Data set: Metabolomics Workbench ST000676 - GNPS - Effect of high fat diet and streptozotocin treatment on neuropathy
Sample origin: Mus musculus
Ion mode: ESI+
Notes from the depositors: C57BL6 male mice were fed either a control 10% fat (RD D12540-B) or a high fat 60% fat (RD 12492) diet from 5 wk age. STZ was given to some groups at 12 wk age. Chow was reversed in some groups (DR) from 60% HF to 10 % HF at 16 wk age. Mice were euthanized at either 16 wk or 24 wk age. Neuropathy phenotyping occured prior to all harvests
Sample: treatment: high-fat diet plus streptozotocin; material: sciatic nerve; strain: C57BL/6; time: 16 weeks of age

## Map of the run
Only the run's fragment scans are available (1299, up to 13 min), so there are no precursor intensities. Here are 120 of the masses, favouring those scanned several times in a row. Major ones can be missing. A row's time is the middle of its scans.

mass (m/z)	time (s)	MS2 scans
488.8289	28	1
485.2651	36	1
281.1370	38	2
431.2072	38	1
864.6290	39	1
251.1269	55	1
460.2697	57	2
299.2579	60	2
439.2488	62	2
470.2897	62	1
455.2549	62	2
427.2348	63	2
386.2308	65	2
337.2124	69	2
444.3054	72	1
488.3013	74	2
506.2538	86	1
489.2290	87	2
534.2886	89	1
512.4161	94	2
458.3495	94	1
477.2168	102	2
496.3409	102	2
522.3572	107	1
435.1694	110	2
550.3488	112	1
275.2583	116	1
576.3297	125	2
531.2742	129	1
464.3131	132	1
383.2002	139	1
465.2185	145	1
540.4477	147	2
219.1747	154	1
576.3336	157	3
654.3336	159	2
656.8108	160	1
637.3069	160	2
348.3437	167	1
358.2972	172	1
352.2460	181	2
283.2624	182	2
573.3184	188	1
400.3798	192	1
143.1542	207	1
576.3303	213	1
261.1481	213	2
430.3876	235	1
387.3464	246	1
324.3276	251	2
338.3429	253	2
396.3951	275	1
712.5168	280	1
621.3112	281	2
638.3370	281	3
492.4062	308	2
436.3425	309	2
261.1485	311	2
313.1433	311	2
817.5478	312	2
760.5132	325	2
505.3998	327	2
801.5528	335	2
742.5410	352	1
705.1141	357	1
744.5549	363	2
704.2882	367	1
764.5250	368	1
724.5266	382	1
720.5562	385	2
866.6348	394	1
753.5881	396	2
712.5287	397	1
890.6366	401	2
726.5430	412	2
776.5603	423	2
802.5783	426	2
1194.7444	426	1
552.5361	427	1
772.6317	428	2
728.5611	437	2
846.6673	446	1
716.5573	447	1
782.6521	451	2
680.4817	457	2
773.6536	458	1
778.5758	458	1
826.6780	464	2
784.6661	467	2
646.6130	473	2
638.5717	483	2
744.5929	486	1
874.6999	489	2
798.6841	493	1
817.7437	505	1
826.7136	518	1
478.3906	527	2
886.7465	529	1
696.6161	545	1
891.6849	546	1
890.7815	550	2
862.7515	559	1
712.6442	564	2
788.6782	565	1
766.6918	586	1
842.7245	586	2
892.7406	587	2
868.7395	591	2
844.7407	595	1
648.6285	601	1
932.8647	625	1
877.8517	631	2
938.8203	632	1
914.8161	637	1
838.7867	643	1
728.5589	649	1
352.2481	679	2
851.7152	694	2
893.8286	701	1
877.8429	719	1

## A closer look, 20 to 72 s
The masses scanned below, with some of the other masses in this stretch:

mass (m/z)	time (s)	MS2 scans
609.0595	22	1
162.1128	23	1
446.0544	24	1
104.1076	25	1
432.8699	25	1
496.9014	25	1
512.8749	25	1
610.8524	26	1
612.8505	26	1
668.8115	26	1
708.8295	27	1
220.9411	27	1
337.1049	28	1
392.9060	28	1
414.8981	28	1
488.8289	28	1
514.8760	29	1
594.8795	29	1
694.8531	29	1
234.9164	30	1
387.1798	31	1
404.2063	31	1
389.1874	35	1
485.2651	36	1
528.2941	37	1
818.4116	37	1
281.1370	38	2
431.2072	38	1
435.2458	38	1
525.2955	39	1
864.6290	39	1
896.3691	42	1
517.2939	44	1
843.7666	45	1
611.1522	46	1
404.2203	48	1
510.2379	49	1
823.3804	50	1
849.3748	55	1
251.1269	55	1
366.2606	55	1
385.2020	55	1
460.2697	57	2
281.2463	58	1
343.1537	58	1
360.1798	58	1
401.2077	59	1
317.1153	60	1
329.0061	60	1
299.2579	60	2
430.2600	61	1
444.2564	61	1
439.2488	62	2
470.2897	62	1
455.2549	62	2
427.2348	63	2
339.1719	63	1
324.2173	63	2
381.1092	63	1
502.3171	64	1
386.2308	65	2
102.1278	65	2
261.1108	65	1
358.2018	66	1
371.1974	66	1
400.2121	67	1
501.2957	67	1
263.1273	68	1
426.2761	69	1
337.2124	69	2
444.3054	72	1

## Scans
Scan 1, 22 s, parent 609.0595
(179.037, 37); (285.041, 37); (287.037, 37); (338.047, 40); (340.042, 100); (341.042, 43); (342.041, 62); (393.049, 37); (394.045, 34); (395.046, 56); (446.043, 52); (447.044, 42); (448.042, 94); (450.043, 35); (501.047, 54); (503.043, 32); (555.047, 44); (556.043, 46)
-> Likely inorganic or metal-containing ion. A better scan would help confirm this.

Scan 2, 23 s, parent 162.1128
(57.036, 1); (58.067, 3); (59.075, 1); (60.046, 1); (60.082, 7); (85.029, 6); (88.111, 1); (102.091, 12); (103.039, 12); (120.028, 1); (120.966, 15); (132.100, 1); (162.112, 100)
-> The ion is C7H16NO3+. Likely class: Organonitrogen compounds.
Peak assignments:
85.029 C4H5O2+
88.111 C5H14N+ loss of C2H2O3
102.091 C5H12NO+ loss of C2H4O2
103.039 C4H7O3+ loss of C3H9N
162.112 C7H16NO3+ precursor

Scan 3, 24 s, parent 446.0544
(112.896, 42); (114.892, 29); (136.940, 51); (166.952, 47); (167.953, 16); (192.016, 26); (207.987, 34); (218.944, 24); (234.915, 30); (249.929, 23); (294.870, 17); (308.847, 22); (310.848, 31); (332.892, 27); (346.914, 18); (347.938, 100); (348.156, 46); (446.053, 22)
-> Tentative composition C20H21BrN3O2S+.

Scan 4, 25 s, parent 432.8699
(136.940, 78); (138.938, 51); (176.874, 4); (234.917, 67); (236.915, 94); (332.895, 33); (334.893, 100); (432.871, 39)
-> Likely inorganic or metal-containing ion.

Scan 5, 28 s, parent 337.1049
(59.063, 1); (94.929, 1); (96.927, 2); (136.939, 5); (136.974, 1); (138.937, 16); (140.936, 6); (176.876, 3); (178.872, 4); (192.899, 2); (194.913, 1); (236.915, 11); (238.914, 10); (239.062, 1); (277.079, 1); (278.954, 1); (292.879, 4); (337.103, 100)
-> Tentative composition C18H18NaO5+. This ion alone may not settle the call.

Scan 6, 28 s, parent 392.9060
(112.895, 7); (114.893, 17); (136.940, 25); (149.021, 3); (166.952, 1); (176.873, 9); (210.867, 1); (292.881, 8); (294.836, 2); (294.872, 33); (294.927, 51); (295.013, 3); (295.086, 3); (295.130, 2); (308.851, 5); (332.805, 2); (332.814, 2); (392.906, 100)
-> Likely inorganic or metal-containing ion.

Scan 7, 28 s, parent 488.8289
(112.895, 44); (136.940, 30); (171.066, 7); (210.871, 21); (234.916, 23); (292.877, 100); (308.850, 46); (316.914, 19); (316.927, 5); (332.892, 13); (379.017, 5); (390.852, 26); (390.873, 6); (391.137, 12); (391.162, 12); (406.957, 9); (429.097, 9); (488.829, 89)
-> Likely inorganic or metal-containing ion.

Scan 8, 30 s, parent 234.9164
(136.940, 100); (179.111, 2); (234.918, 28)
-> Reads as salt cluster ion (C2H6O6PK2+). A better scan would help confirm this.

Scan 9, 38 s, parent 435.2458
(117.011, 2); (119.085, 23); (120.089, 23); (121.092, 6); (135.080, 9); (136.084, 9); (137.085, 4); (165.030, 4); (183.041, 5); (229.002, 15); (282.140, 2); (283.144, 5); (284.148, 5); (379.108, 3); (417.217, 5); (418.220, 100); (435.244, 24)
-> Mass differences fit NH3 to 418.220. Low-mass fragments fit 119.085 C9H11+. No formula scored well. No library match.

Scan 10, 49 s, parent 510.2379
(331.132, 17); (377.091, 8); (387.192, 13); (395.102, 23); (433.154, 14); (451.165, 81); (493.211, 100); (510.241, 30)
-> Ion C22H42NO8P2+, likely [M+NH4]+ of C22H38O8P2; structure open. A better scan would help confirm this.
Peak assignments:
395.102 C15H25O8P2+
433.154 C19H31O7P2+
451.165 C19H33O8P2+ loss of C3H9N
493.211 C22H39O8P2+ loss of NH3
510.241 C22H42NO8P2+ precursor

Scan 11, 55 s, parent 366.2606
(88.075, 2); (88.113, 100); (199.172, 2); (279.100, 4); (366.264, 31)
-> Low-mass fragments fit 88.113 C5H14N+. Formula candidates: C16H36N3O6+ 0.24. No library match.

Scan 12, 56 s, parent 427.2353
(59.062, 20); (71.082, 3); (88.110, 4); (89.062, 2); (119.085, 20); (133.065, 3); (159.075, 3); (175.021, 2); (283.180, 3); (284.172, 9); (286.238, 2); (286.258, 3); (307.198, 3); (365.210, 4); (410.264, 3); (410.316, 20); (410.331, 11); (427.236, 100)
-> Low-mass fragments fit 159.075 C6H11N2O3+, 119.085 C9H11+. No formula scored well. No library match.

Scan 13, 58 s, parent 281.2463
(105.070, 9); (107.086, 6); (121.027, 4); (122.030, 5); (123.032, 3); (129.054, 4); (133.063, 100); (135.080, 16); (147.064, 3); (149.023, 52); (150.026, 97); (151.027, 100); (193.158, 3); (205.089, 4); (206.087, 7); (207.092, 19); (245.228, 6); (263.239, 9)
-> Low-mass fragments fit 107.086 C8H11+. No formula scored well. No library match.

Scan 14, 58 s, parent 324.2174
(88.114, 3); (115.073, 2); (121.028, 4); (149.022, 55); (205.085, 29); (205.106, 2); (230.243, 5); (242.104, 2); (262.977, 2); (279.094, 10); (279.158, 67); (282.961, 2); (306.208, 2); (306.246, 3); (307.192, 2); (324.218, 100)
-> Tentative composition C18H30NO4+. A better scan would help confirm this.

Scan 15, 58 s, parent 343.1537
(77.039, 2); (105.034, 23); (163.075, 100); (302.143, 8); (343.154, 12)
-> Tentatively Di(propylene glycol) dibenzoate, CC(COCC(C)OC(=O)c1ccccc1)OC(=O)c1ccccc1 (C20H22O5, [M+H]+). Likely class: Benzene and substituted derivatives.
Peak assignments:
105.034 C7H5O+
163.075 C10H11O2+
343.154 C20H23O5+ precursor
Candidates for C20H22O5 [M+H]+, with the chance of each:
0.69 Di(propylene glycol) dibenzoate, CC(COCC(C)OC(=O)c1ccccc1)OC(=O)c1ccccc1
0.09 2-(2-benzoyloxypropoxy)propyl benzoate, CC(COC(=O)c1ccccc1)OCC(C)OC(=O)c1ccccc1
0.08 3-(3-benzoyloxypropoxy)propyl benzoate, O=C(OCCCOCCCOC(=O)c1ccccc1)c1ccccc1
0.08 2-(1-benzoyloxypropan-2-yloxy)propyl benzoate, CC(COC(=O)c1ccccc1)OC(C)COC(=O)c1ccccc1
0.06 none of these

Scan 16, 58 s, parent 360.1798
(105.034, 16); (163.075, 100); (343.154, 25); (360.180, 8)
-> Comes out with scan 15, and the two masses fit one molecule, C20H22O5, as [M+H]+ there and [M+NH4]+ here. Tentatively Di(propylene glycol) dibenzoate, CC(COCC(C)OC(=O)c1ccccc1)OC(=O)c1ccccc1 or a related isomer (C20H22O5, [M+NH4]+).
Peak assignments:
105.034 C7H5O+
163.075 C10H11O2+
343.154 C20H23O5+ loss of NH3
360.180 C20H26NO5+ precursor
Candidates for C20H22O5 [M+NH4]+, with the chance of each:
0.40 Di(propylene glycol) dibenzoate, CC(COCC(C)OC(=O)c1ccccc1)OC(=O)c1ccccc1
0.08 3-(3-benzoyloxypropoxy)propyl benzoate, O=C(OCCCOCCCOC(=O)c1ccccc1)c1ccccc1
0.04 2-(2-benzoyloxypropoxy)propyl benzoate, CC(COC(=O)c1ccccc1)OCC(C)OC(=O)c1ccccc1
0.03 2-(1-benzoyloxypropan-2-yloxy)propyl benzoate, CC(COC(=O)c1ccccc1)OC(C)COC(=O)c1ccccc1
0.45 none of these

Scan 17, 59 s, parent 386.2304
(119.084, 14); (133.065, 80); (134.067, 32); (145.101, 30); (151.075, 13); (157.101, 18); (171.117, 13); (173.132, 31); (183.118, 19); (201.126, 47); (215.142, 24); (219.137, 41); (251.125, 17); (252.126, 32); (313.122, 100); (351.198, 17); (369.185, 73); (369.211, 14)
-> Low-mass fragments fit 173.132 C13H17+, 171.117 C13H15+, 157.101 C12H13+, 145.101 C11H13+. No formula scored well. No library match.

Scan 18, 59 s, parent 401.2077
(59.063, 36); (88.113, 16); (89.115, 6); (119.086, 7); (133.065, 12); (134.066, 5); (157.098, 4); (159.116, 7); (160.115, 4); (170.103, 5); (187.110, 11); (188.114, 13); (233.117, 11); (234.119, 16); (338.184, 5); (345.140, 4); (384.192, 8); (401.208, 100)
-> Low-mass fragments fit 170.103 C6H12N5O+, 159.116 C12H15+, 119.086 C9H11+, 88.113 C5H14N+. No formula scored well. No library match.

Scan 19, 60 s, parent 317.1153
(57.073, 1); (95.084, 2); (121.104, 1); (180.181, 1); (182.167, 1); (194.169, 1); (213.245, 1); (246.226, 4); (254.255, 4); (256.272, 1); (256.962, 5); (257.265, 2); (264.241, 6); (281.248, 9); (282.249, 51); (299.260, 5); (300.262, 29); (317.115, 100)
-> Tentative composition C16H22KO4+. This ion alone may not settle the call.

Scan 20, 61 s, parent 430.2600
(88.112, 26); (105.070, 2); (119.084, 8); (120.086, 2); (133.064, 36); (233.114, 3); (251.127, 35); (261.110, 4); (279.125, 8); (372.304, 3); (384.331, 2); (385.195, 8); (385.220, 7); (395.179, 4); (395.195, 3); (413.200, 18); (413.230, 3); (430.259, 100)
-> Low-mass fragments fit 105.070 C8H9+, 88.112 C5H14N+. No formula scored well. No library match.

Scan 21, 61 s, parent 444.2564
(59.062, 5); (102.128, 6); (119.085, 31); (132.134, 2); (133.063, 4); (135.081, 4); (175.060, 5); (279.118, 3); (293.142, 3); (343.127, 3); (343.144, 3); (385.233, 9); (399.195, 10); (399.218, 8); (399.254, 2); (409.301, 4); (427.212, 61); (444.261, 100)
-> Low-mass fragments fit 135.081 C9H11O+, 119.085 C9H11+, 102.128 C6H16N+. No formula scored well. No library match.

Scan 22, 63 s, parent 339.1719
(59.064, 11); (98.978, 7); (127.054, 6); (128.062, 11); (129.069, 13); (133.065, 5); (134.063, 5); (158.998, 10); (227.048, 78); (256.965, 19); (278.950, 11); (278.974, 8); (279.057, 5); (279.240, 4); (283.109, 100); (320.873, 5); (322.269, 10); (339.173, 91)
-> Mass differences fit C4H8 to 283.109. Low-mass fragments fit 129.069 C10H9+, 127.054 C10H7+. Formula candidates: C18H28O4P+ 0.13. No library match.

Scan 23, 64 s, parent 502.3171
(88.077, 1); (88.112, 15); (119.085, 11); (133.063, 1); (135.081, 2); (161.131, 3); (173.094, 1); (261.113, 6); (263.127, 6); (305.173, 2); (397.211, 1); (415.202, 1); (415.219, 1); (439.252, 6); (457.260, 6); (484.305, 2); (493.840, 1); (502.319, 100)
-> Mass differences fit H2O to 484.305, C2H7N to 457.260. Low-mass fragments fit 119.085 C9H11+, 88.112 C5H14N+. No formula scored well. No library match.

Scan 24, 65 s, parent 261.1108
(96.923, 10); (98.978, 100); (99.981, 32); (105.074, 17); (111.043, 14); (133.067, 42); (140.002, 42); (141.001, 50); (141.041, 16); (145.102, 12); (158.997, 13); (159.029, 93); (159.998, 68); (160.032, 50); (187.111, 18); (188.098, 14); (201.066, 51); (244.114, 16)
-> Mass differences fit C2H2O3 to 187.111. Low-mass fragments fit 145.102 C11H13+. No formula scored well. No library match.

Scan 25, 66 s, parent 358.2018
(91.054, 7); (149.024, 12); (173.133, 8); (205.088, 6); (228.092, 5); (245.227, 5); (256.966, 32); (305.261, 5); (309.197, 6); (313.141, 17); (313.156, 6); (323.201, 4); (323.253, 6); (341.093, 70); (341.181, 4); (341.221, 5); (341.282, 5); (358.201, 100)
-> Low-mass fragments fit 173.133 C13H17+, 91.054 C7H7+. No formula scored well. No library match.

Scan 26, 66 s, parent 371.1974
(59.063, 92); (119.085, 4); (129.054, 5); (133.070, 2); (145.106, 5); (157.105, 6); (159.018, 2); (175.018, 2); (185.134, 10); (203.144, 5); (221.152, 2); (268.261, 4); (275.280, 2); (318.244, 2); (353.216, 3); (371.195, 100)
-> The ion is C21H27N2O4+. This ion alone may not settle the call.

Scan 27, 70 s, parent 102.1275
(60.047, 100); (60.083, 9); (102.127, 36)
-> Tentative composition C6H16N+.

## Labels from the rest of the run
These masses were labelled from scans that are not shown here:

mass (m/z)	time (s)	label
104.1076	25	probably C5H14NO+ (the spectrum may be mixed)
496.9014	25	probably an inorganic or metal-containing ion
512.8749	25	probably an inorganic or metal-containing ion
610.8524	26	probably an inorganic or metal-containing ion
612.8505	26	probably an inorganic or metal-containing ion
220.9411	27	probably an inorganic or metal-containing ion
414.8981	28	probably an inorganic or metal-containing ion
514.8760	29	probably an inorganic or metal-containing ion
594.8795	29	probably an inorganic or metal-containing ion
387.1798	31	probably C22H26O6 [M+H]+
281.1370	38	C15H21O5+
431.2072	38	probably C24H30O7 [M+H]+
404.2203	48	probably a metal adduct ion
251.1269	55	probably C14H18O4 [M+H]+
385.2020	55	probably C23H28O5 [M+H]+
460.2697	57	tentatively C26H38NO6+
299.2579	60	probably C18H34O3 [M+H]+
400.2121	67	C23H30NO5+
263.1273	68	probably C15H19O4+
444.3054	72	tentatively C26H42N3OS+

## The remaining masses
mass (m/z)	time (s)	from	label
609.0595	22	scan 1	probably an inorganic or metal-containing ion
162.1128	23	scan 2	C7H16NO3+
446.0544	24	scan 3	tentatively C20H21BrN3O2S+
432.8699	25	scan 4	probably an inorganic or metal-containing ion
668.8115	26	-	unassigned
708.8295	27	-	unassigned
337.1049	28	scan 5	tentatively C18H18NaO5+
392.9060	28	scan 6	probably an inorganic or metal-containing ion
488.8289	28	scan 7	probably an inorganic or metal-containing ion
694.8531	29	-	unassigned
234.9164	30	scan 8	probably a salt cluster ion
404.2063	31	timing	probably [M+NH4]+ of the molecule that gives 387.1798 (C22H26O6)
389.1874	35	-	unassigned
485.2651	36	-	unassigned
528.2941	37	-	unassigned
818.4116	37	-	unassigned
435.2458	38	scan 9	unassigned
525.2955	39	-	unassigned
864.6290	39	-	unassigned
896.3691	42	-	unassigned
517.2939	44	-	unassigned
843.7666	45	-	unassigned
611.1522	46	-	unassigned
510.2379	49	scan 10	probably C22H38O8P2 [M+NH4]+
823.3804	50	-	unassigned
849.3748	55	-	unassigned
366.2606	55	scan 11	unassigned
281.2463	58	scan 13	unassigned
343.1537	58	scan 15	tentatively Di(propylene glycol) dibenzoate, C20H22O5 [M+H]+, usually a lab contaminant
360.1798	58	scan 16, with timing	probably [M+NH4]+ of the molecule that gives 343.1537 (tentatively Di(propylene glycol) dibenzoate), usually a lab contaminant
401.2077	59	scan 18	unassigned
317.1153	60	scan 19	tentatively C16H22KO4+
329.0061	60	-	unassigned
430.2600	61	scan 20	unassigned
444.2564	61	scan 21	unassigned
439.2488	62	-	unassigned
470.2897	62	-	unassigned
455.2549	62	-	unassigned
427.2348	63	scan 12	unassigned
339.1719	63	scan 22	unassigned
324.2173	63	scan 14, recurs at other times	tentatively C18H30NO4+ (perhaps background, or a peak's tail)
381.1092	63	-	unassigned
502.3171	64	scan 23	unassigned
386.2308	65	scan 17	unassigned
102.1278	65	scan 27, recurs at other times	tentatively C6H16N+ (perhaps background, or a peak's tail)
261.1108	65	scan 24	unassigned
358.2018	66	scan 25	unassigned
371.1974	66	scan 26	probably C21H27N2O4+
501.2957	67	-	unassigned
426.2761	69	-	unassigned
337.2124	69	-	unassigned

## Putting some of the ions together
- At 31 s, 2 masses probably come from one molecule, C22H26O6: 387.1798 [M+H]+ and 404.2063 [M+NH4]+.
- At 58 s, 2 masses probably come from one molecule, tentatively Di(propylene glycol) dibenzoate (C20H22O5), usually a lab contaminant: 343.1537 [M+H]+ and 360.1798 [M+NH4]+.